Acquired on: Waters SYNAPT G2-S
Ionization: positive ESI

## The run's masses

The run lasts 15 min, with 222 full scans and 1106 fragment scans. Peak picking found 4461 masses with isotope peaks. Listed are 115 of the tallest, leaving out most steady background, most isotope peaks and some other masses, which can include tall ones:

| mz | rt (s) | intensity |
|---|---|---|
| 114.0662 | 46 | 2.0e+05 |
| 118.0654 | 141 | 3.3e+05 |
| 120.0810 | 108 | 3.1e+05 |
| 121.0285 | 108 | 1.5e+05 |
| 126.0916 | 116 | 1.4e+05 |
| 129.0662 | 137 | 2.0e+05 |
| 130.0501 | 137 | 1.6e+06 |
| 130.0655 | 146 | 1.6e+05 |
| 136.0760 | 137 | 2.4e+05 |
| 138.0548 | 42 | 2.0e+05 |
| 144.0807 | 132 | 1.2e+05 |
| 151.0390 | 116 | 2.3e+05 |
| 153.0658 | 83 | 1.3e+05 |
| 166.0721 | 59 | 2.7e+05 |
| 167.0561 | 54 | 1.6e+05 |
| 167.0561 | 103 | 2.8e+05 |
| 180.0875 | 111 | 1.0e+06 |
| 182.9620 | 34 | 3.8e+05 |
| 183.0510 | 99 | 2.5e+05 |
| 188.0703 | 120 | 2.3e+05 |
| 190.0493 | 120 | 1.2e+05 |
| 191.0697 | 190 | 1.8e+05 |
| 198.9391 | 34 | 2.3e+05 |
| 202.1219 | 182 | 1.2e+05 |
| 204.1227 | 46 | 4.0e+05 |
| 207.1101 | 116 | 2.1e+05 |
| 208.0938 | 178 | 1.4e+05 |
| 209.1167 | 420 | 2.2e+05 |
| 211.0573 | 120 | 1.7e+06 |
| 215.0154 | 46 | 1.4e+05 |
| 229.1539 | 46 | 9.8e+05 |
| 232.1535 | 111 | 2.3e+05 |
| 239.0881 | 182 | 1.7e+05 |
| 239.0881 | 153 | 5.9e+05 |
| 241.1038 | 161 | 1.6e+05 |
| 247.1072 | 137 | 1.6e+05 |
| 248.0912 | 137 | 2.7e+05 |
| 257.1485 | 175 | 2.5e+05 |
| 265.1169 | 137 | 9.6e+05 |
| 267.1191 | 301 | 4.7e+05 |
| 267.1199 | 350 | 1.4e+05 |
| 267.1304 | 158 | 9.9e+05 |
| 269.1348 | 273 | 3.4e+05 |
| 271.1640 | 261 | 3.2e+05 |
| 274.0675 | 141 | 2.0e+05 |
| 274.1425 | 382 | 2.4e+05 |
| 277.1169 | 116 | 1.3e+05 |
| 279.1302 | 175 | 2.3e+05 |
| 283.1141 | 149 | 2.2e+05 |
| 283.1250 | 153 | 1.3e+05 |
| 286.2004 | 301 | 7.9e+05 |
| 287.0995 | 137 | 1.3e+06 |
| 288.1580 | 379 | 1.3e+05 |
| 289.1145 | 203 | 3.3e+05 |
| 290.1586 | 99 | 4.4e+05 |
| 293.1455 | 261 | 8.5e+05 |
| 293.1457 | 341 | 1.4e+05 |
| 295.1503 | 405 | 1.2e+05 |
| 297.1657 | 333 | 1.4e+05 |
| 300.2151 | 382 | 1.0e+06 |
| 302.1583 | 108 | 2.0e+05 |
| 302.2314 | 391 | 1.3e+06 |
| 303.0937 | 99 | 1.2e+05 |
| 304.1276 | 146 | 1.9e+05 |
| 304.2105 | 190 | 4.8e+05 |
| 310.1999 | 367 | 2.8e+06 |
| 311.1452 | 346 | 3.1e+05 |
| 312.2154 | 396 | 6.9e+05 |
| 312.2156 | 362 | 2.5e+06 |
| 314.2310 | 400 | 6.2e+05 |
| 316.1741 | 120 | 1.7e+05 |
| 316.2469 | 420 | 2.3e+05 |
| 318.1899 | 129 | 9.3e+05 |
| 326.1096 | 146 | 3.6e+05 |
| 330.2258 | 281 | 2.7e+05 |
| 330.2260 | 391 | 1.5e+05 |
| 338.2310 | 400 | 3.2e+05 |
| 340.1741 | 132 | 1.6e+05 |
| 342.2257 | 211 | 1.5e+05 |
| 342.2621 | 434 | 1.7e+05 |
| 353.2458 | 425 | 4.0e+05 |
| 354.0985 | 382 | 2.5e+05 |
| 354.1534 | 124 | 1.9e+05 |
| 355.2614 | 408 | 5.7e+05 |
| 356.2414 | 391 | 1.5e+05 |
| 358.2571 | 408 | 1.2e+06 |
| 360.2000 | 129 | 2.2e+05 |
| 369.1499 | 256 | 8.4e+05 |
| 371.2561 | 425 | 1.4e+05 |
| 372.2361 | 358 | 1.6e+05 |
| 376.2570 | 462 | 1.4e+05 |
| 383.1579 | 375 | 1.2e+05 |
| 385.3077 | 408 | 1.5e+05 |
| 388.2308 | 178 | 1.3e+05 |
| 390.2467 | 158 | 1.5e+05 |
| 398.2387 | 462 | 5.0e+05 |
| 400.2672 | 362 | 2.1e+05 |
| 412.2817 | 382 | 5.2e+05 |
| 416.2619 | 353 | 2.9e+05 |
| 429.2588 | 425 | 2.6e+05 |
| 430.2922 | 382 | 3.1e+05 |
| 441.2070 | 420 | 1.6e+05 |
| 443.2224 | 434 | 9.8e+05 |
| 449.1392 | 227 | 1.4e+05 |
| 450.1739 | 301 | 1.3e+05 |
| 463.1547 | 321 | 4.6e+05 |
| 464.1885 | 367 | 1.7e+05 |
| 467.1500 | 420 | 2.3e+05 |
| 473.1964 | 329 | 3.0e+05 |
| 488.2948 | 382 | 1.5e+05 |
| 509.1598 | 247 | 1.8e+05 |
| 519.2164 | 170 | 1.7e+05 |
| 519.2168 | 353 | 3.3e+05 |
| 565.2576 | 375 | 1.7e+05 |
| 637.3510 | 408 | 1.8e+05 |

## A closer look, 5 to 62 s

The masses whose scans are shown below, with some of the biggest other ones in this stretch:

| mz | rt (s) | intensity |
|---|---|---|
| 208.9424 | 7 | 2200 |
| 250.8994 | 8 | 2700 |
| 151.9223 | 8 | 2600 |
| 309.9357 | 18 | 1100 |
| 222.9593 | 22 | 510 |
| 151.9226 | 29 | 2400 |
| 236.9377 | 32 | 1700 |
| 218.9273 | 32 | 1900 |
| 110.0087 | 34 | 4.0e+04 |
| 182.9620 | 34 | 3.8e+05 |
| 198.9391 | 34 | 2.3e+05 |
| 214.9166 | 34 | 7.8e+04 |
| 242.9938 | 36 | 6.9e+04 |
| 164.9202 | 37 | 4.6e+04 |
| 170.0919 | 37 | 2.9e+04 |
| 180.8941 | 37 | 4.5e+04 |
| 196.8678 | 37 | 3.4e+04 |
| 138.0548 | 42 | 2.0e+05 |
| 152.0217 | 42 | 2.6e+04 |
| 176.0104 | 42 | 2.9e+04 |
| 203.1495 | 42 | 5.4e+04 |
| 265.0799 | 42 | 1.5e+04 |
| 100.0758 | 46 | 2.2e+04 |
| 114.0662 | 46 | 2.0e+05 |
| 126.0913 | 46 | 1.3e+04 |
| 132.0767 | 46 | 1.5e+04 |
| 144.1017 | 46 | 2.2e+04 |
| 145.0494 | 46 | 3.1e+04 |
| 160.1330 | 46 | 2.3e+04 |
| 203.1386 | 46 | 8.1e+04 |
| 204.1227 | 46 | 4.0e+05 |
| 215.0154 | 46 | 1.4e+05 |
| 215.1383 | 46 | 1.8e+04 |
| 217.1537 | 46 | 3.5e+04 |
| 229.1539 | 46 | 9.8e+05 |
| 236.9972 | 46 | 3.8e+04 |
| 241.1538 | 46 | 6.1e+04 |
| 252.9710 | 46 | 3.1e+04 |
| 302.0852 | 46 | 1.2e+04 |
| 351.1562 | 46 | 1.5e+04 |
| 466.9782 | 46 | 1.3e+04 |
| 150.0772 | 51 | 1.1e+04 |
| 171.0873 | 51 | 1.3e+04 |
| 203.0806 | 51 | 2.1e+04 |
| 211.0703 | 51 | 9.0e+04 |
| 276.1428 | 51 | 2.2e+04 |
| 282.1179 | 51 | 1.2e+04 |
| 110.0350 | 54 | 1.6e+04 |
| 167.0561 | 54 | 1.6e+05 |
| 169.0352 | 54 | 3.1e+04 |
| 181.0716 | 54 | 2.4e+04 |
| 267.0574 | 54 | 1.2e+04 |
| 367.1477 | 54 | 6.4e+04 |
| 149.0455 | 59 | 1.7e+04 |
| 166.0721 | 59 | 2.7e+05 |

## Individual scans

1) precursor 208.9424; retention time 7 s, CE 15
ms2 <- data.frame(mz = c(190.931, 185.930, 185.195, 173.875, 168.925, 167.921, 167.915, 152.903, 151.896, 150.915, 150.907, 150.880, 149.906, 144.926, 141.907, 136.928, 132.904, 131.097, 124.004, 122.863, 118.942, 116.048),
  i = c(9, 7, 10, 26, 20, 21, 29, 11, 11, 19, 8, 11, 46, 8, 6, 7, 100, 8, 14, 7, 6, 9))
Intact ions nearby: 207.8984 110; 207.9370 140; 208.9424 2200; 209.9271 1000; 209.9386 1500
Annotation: Likely inorganic or metal-containing ion. This scan alone may not settle the call.

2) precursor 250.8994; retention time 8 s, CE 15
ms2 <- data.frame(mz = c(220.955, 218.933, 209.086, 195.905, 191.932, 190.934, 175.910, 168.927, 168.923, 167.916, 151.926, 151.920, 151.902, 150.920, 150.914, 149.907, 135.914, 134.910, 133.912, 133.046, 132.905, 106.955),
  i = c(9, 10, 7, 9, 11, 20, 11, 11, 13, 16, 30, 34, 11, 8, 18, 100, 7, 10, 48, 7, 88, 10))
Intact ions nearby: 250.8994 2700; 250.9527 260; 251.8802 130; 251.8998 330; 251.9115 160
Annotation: Likely inorganic or metal-containing ion.

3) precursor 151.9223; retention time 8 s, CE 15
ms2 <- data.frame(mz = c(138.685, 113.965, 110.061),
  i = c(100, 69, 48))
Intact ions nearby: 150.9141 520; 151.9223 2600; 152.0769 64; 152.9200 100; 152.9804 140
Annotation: Likely inorganic or metal-containing ion. This scan alone may not settle the call.

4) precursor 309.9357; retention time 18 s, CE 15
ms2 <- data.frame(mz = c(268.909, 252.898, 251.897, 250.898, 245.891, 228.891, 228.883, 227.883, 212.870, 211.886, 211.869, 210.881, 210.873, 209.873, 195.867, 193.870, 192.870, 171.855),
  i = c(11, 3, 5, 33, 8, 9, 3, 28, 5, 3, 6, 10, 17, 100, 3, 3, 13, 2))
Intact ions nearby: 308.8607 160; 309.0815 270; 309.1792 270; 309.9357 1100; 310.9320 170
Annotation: Likely inorganic or metal-containing ion.

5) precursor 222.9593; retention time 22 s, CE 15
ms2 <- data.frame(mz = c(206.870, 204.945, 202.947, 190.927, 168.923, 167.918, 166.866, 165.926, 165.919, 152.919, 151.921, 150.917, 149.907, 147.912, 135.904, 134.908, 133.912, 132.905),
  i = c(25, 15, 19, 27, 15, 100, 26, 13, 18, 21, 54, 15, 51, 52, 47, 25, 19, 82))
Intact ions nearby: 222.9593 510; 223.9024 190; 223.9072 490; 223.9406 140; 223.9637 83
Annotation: Likely inorganic or metal-containing ion. This scan alone may not settle the call.

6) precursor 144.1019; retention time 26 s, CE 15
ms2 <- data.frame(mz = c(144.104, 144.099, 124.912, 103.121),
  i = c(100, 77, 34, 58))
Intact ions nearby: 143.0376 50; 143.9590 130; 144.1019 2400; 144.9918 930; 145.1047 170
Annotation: Tentative composition C7H14NO2+. This scan alone may not settle the call.

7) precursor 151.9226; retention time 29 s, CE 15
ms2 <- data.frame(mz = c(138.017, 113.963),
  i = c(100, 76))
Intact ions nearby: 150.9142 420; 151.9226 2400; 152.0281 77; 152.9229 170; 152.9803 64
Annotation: Likely inorganic or metal-containing ion. This scan alone may not settle the call.

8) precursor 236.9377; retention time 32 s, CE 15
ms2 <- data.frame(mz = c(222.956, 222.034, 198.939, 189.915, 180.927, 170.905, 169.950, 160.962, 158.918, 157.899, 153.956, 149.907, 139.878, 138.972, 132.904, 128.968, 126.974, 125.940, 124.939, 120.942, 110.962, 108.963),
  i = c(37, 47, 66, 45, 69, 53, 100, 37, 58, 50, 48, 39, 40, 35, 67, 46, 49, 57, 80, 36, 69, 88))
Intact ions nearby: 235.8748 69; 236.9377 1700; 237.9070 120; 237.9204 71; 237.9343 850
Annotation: Likely inorganic or metal-containing ion. This scan alone may not settle the call.

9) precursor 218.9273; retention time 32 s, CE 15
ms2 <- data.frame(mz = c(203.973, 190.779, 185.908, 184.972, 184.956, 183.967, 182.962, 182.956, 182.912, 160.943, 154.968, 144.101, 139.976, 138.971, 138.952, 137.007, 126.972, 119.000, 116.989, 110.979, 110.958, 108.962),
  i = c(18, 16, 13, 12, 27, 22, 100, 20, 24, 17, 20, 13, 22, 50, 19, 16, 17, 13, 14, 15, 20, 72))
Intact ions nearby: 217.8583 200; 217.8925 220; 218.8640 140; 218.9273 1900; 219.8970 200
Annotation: Mass differences fit SO3 to 138.971. No formula scored well. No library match.

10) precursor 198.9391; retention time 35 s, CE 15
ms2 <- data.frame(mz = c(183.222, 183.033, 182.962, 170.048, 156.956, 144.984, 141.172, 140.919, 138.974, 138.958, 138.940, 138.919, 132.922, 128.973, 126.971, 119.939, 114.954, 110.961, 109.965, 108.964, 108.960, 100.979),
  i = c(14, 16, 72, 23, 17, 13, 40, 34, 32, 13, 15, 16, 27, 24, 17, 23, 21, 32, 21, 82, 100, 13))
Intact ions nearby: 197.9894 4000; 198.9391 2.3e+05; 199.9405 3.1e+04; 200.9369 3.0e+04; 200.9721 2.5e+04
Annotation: Mass differences fit C2H4O2 to 138.919. No formula scored well. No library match.

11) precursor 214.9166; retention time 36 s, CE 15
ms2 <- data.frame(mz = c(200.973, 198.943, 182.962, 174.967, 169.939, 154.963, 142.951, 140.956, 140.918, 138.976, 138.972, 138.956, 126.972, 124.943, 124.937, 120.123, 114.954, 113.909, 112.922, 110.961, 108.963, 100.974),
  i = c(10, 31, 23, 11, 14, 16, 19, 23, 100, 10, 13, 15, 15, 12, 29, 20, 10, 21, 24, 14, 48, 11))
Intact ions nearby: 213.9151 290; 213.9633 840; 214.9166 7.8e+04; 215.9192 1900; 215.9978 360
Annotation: Likely inorganic or metal-containing ion.

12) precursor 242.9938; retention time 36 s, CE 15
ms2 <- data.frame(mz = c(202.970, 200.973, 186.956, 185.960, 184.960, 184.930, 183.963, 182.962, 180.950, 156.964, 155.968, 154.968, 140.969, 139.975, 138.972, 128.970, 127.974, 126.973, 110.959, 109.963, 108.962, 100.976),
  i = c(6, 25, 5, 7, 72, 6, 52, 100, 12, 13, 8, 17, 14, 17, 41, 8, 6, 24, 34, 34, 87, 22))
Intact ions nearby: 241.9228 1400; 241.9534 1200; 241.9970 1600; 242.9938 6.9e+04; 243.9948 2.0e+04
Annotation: Likely inorganic or metal-containing ion.

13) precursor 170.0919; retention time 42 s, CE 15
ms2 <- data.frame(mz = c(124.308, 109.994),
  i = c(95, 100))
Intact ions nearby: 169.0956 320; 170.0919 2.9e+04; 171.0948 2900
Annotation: Composition C7H12N3O2+; not identified further. This scan alone may not settle the call. Some main peaks are unassigned, so the spectrum may be mixed.

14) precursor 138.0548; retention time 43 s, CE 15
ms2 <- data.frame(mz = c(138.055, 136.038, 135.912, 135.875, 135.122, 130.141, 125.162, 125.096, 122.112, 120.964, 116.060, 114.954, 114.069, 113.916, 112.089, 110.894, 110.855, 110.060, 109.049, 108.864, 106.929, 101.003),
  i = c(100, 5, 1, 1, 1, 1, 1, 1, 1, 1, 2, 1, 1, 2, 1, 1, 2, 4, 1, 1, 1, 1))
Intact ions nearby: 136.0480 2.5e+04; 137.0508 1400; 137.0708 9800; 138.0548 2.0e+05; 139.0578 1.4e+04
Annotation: Tentative composition C7H8NO2+.

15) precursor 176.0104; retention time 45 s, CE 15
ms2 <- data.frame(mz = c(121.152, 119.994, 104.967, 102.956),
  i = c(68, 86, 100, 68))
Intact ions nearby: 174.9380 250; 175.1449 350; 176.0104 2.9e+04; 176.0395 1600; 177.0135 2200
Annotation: Tentative composition C7H7KNO2+. This ion alone may not settle the call. Some main peaks are unassigned, so the spectrum may be mixed.

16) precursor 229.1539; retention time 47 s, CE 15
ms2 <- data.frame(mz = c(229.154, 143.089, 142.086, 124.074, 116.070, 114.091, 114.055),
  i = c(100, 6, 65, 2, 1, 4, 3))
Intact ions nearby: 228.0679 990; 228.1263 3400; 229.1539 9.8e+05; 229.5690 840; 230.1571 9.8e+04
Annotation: [M]+ of C11H21N2O3; best candidate, uncertain: Tmap, CC(C(=O)N1CCCC1C(=O)[O-])[N+](C)(C)C.
Possible structures (probability):
  Tmap, CC(C(=O)N1CCCC1C(=O)[O-])[N+](C)(C)C as [M]+: 69%
  C[N+](C)(C)CCC(=O)N1CCCC1C(=O)O as [M]+ (in silico): 3%
  not listed: 28%
Fragment ions:
  229.154 C11H21N2O3+ precursor
  142.086 C7H12NO2+ (loss of C4H9NO)
  114.091 C6H12NO+
  114.055 C5H8NO2+

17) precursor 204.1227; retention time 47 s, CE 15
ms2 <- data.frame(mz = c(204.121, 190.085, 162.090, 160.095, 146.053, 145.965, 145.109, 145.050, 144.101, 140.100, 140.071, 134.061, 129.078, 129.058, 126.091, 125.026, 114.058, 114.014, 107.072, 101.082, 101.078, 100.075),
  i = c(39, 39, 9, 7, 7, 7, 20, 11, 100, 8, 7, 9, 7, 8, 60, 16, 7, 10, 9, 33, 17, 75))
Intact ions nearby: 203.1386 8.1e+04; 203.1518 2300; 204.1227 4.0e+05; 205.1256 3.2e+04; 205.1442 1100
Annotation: Tentative composition C9H18NO4+.
Fragment ions:
  204.121 C9H18NO4+ precursor
  145.050 C6H9O4+ (loss of C3H9N)
  144.101 C7H14NO2+ (loss of C2H4O2)
  140.071 C7H10NO2+
  134.061 C8H8NO+
  126.091 C7H12NO+ (loss of C2H6O3)
  107.072 C4H11O3+ (loss of C5H7NO)
  100.075 C5H10NO+

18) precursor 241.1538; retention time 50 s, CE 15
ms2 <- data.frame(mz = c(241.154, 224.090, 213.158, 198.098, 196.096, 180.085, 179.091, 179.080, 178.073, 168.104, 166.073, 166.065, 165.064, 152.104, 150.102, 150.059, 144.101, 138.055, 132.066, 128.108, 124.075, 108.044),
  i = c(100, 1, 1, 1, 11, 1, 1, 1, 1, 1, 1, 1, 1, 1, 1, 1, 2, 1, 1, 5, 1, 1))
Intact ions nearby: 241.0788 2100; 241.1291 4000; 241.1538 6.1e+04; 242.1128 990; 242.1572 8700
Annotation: Composition C12H21N2O3+; not identified further. This scan alone may not settle the call.
Fragment ions:
  241.154 C12H21N2O3+ precursor
  196.096 C10H14NO3+ (loss of C2H7N)
  179.080 C9H11N2O2+
  144.101 C7H14NO2+ (loss of C5H7NO)
  138.055 C7H8NO2+
  132.066 C5H10NO3+
  128.108 C7H14NO+
  124.075 C7H10NO+
  108.044 C6H6NO+

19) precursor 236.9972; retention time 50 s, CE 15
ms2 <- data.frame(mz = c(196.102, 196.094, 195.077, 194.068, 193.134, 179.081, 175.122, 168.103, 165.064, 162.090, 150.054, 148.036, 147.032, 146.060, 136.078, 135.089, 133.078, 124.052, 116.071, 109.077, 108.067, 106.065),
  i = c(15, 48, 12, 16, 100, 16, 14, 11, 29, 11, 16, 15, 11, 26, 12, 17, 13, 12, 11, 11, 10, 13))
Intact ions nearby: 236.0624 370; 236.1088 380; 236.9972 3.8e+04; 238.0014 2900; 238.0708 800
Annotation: No formula scored well. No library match.

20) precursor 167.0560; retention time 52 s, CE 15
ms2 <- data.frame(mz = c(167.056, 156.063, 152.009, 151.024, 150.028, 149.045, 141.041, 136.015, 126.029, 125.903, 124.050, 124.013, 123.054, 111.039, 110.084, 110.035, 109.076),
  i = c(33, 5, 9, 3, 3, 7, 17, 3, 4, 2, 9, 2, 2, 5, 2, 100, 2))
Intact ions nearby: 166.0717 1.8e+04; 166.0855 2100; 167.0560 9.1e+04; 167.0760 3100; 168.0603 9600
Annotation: [M+H]+ of C6H6N4O2; best candidate, uncertain: 1-Methylxanthine, Cn1c(=O)[nH]c2nc[nH]c2c1=O.
Possible structures for C6H6N4O2 [M+H]+ (probability):
  1-Methylxanthine, Cn1c(=O)[nH]c2nc[nH]c2c1=O: 63%
  3-imino-5-methylpyrrolo[3,4-c]pyrazole-4,6-diol, Cn1c(O)c2c(c1O)C(=N)N=N2: 5%
  not listed: 32%
Fragment ions:
  167.056 C6H7N4O2+ precursor
  149.045 C6H5N4O+ (loss of H2O)
  141.041 C4H5N4O2+ (loss of C2H2)
  126.029 C4H4N3O2+ (loss of C2H3N)
  124.050 C5H6N3O+ (loss of HNCO)
  110.035 C4H4N3O+ (loss of C2H3NO)

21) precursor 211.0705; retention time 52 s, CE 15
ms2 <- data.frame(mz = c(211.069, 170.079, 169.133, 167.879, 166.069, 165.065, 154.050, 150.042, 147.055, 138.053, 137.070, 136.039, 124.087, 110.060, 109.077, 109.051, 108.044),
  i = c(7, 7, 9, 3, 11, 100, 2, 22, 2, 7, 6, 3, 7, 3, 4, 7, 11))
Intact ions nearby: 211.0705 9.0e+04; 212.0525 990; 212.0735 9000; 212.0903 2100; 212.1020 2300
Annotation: [M+H]+ of C9H10N2O4; best candidate, uncertain: 2-[(1-methyl-6-oxopyridine-3-carbonyl)amino]acetic acid, Cn1cc(C(=O)NCC(=O)O)ccc1=O. Class: Carboxylic acids and derivatives.
Possible structures for C9H10N2O4 [M+H]+ (probability):
  2-[(1-methyl-6-oxopyridine-3-carbonyl)amino]acetic acid, Cn1cc(C(=O)NCC(=O)O)ccc1=O: 62%
  not listed: 38%
Fragment ions:
  211.069 C9H11N2O4+ precursor
  165.065 C8H9N2O2+ (loss of CH2O2)
  137.070 C7H9N2O+ (loss of C2H2O3)
  108.044 C6H6NO+

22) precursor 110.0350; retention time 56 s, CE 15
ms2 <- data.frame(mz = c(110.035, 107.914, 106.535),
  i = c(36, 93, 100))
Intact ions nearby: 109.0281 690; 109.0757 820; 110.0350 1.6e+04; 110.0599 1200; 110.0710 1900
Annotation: Comes out with scan 20, which has this ion among its fragments, so it may be a piece broken off in the ion source. Going by this scan only: Tentative composition C4H4N3O+. Possibly formed in the source. Some main peaks are unassigned, so the spectrum may be mixed.

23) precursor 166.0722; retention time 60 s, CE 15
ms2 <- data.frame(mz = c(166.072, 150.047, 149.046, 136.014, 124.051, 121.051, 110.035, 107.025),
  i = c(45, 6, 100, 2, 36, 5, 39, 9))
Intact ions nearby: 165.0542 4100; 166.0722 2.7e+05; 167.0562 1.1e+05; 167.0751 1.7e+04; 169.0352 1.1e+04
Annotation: C6H8N5O+; most likely C6H7N5O as [M+H]+. No structure assigned.
Possible structures for C6H7N5O [M+H]+ (probability):
  1-Methylguanine, Cn1c(N)nc2nc[nH]c2c1=O: 28%
  7-MeG, Cn1cnc2nc(N)nc(O)c21: 6%
  2-amino-9-methanidyl-1,9-dihydropurin-9-ium-6-one, [CH2-][NH+]1C=Nc2c1nc(N)[nH]c2=O: 5%
  not listed: 61%
Fragment ions:
  166.072 C6H8N5O+ precursor
  149.046 C6H5N4O+ (loss of NH3)
  124.051 C5H6N3O+ (loss of CH2N2)
  121.051 C5H5N4+ (loss of CH3NO)
  110.035 C4H4N3O+ (loss of C2H4N2)
  107.025 C5H3N2O+ (loss of CH5N3)

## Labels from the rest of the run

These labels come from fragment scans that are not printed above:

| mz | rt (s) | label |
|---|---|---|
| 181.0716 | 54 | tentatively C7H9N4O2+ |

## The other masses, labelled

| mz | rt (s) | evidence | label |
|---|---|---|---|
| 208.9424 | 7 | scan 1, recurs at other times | probably an inorganic or metal-containing ion (perhaps background, or a peak's tail) |
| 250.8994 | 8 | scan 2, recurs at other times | probably an inorganic or metal-containing ion (perhaps background, or a peak's tail) |
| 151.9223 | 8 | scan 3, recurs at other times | probably an inorganic or metal-containing ion (perhaps background, or a peak's tail) |
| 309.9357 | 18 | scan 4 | probably an inorganic or metal-containing ion |
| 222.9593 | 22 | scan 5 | probably an inorganic or metal-containing ion |
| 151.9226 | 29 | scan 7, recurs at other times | probably an inorganic or metal-containing ion (perhaps background, or a peak's tail) |
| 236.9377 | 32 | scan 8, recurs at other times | probably an inorganic or metal-containing ion (perhaps background, or a peak's tail) |
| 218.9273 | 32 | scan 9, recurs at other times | unknown (perhaps background, or a peak's tail) |
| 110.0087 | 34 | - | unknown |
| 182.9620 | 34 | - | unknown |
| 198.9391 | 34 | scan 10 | unknown |
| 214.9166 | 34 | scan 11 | probably an inorganic or metal-containing ion |
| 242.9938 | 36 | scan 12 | probably an inorganic or metal-containing ion |
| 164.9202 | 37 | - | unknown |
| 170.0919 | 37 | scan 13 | probably C7H12N3O2+ (the spectrum may be mixed) |
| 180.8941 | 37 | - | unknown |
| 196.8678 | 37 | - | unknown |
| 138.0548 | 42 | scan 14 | tentatively C7H8NO2+ |
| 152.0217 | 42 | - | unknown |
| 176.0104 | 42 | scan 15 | tentatively C7H7KNO2+ (the spectrum may be mixed) |
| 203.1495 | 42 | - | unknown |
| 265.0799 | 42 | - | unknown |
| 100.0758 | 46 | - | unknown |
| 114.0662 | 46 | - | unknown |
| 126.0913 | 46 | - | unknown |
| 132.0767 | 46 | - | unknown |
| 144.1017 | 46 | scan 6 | tentatively C7H14NO2+ |
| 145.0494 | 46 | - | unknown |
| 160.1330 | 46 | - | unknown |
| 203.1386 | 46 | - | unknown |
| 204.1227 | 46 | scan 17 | tentatively C9H18NO4+ |
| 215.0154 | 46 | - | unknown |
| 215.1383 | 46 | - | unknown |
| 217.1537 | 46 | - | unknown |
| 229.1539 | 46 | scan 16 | tentatively Tmap, C11H21N2O3 [M]+ |
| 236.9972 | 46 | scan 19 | unknown |
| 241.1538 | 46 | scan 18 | probably C12H21N2O3+ |
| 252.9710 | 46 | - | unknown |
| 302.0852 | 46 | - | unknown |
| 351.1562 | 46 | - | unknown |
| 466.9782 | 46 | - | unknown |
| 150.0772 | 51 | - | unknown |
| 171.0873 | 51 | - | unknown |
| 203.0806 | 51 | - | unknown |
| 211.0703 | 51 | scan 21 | tentatively 2-[(1-methyl-6-oxopyridine-3-carbonyl)amino]acetic acid, C9H10N2O4 [M+H]+ |
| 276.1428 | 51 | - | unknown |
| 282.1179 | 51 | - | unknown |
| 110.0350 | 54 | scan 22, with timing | C4H4N3O+, probably an in-source fragment of the molecule that gives 167.0561 (tentatively 1-Methylxanthine) |
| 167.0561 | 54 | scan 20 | tentatively 1-Methylxanthine, C6H6N4O2 [M+H]+ |
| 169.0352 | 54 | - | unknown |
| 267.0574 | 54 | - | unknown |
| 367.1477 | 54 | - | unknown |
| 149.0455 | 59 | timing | probably [M+H-NH3]+ of the molecule that gives 166.0721 (C6H7N5O) |
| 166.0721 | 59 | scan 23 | probably C6H7N5O [M+H]+ |

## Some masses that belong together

- At 54 s, 2 masses probably come from one molecule, tentatively 1-Methylxanthine (C6H6N4O2): 167.0561 [M+H]+ and 110.0350 fragment.
- At 59 s, 2 masses probably come from one molecule, C6H7N5O: 166.0721 [M+H]+ and 149.0455 [M+H-NH3]+.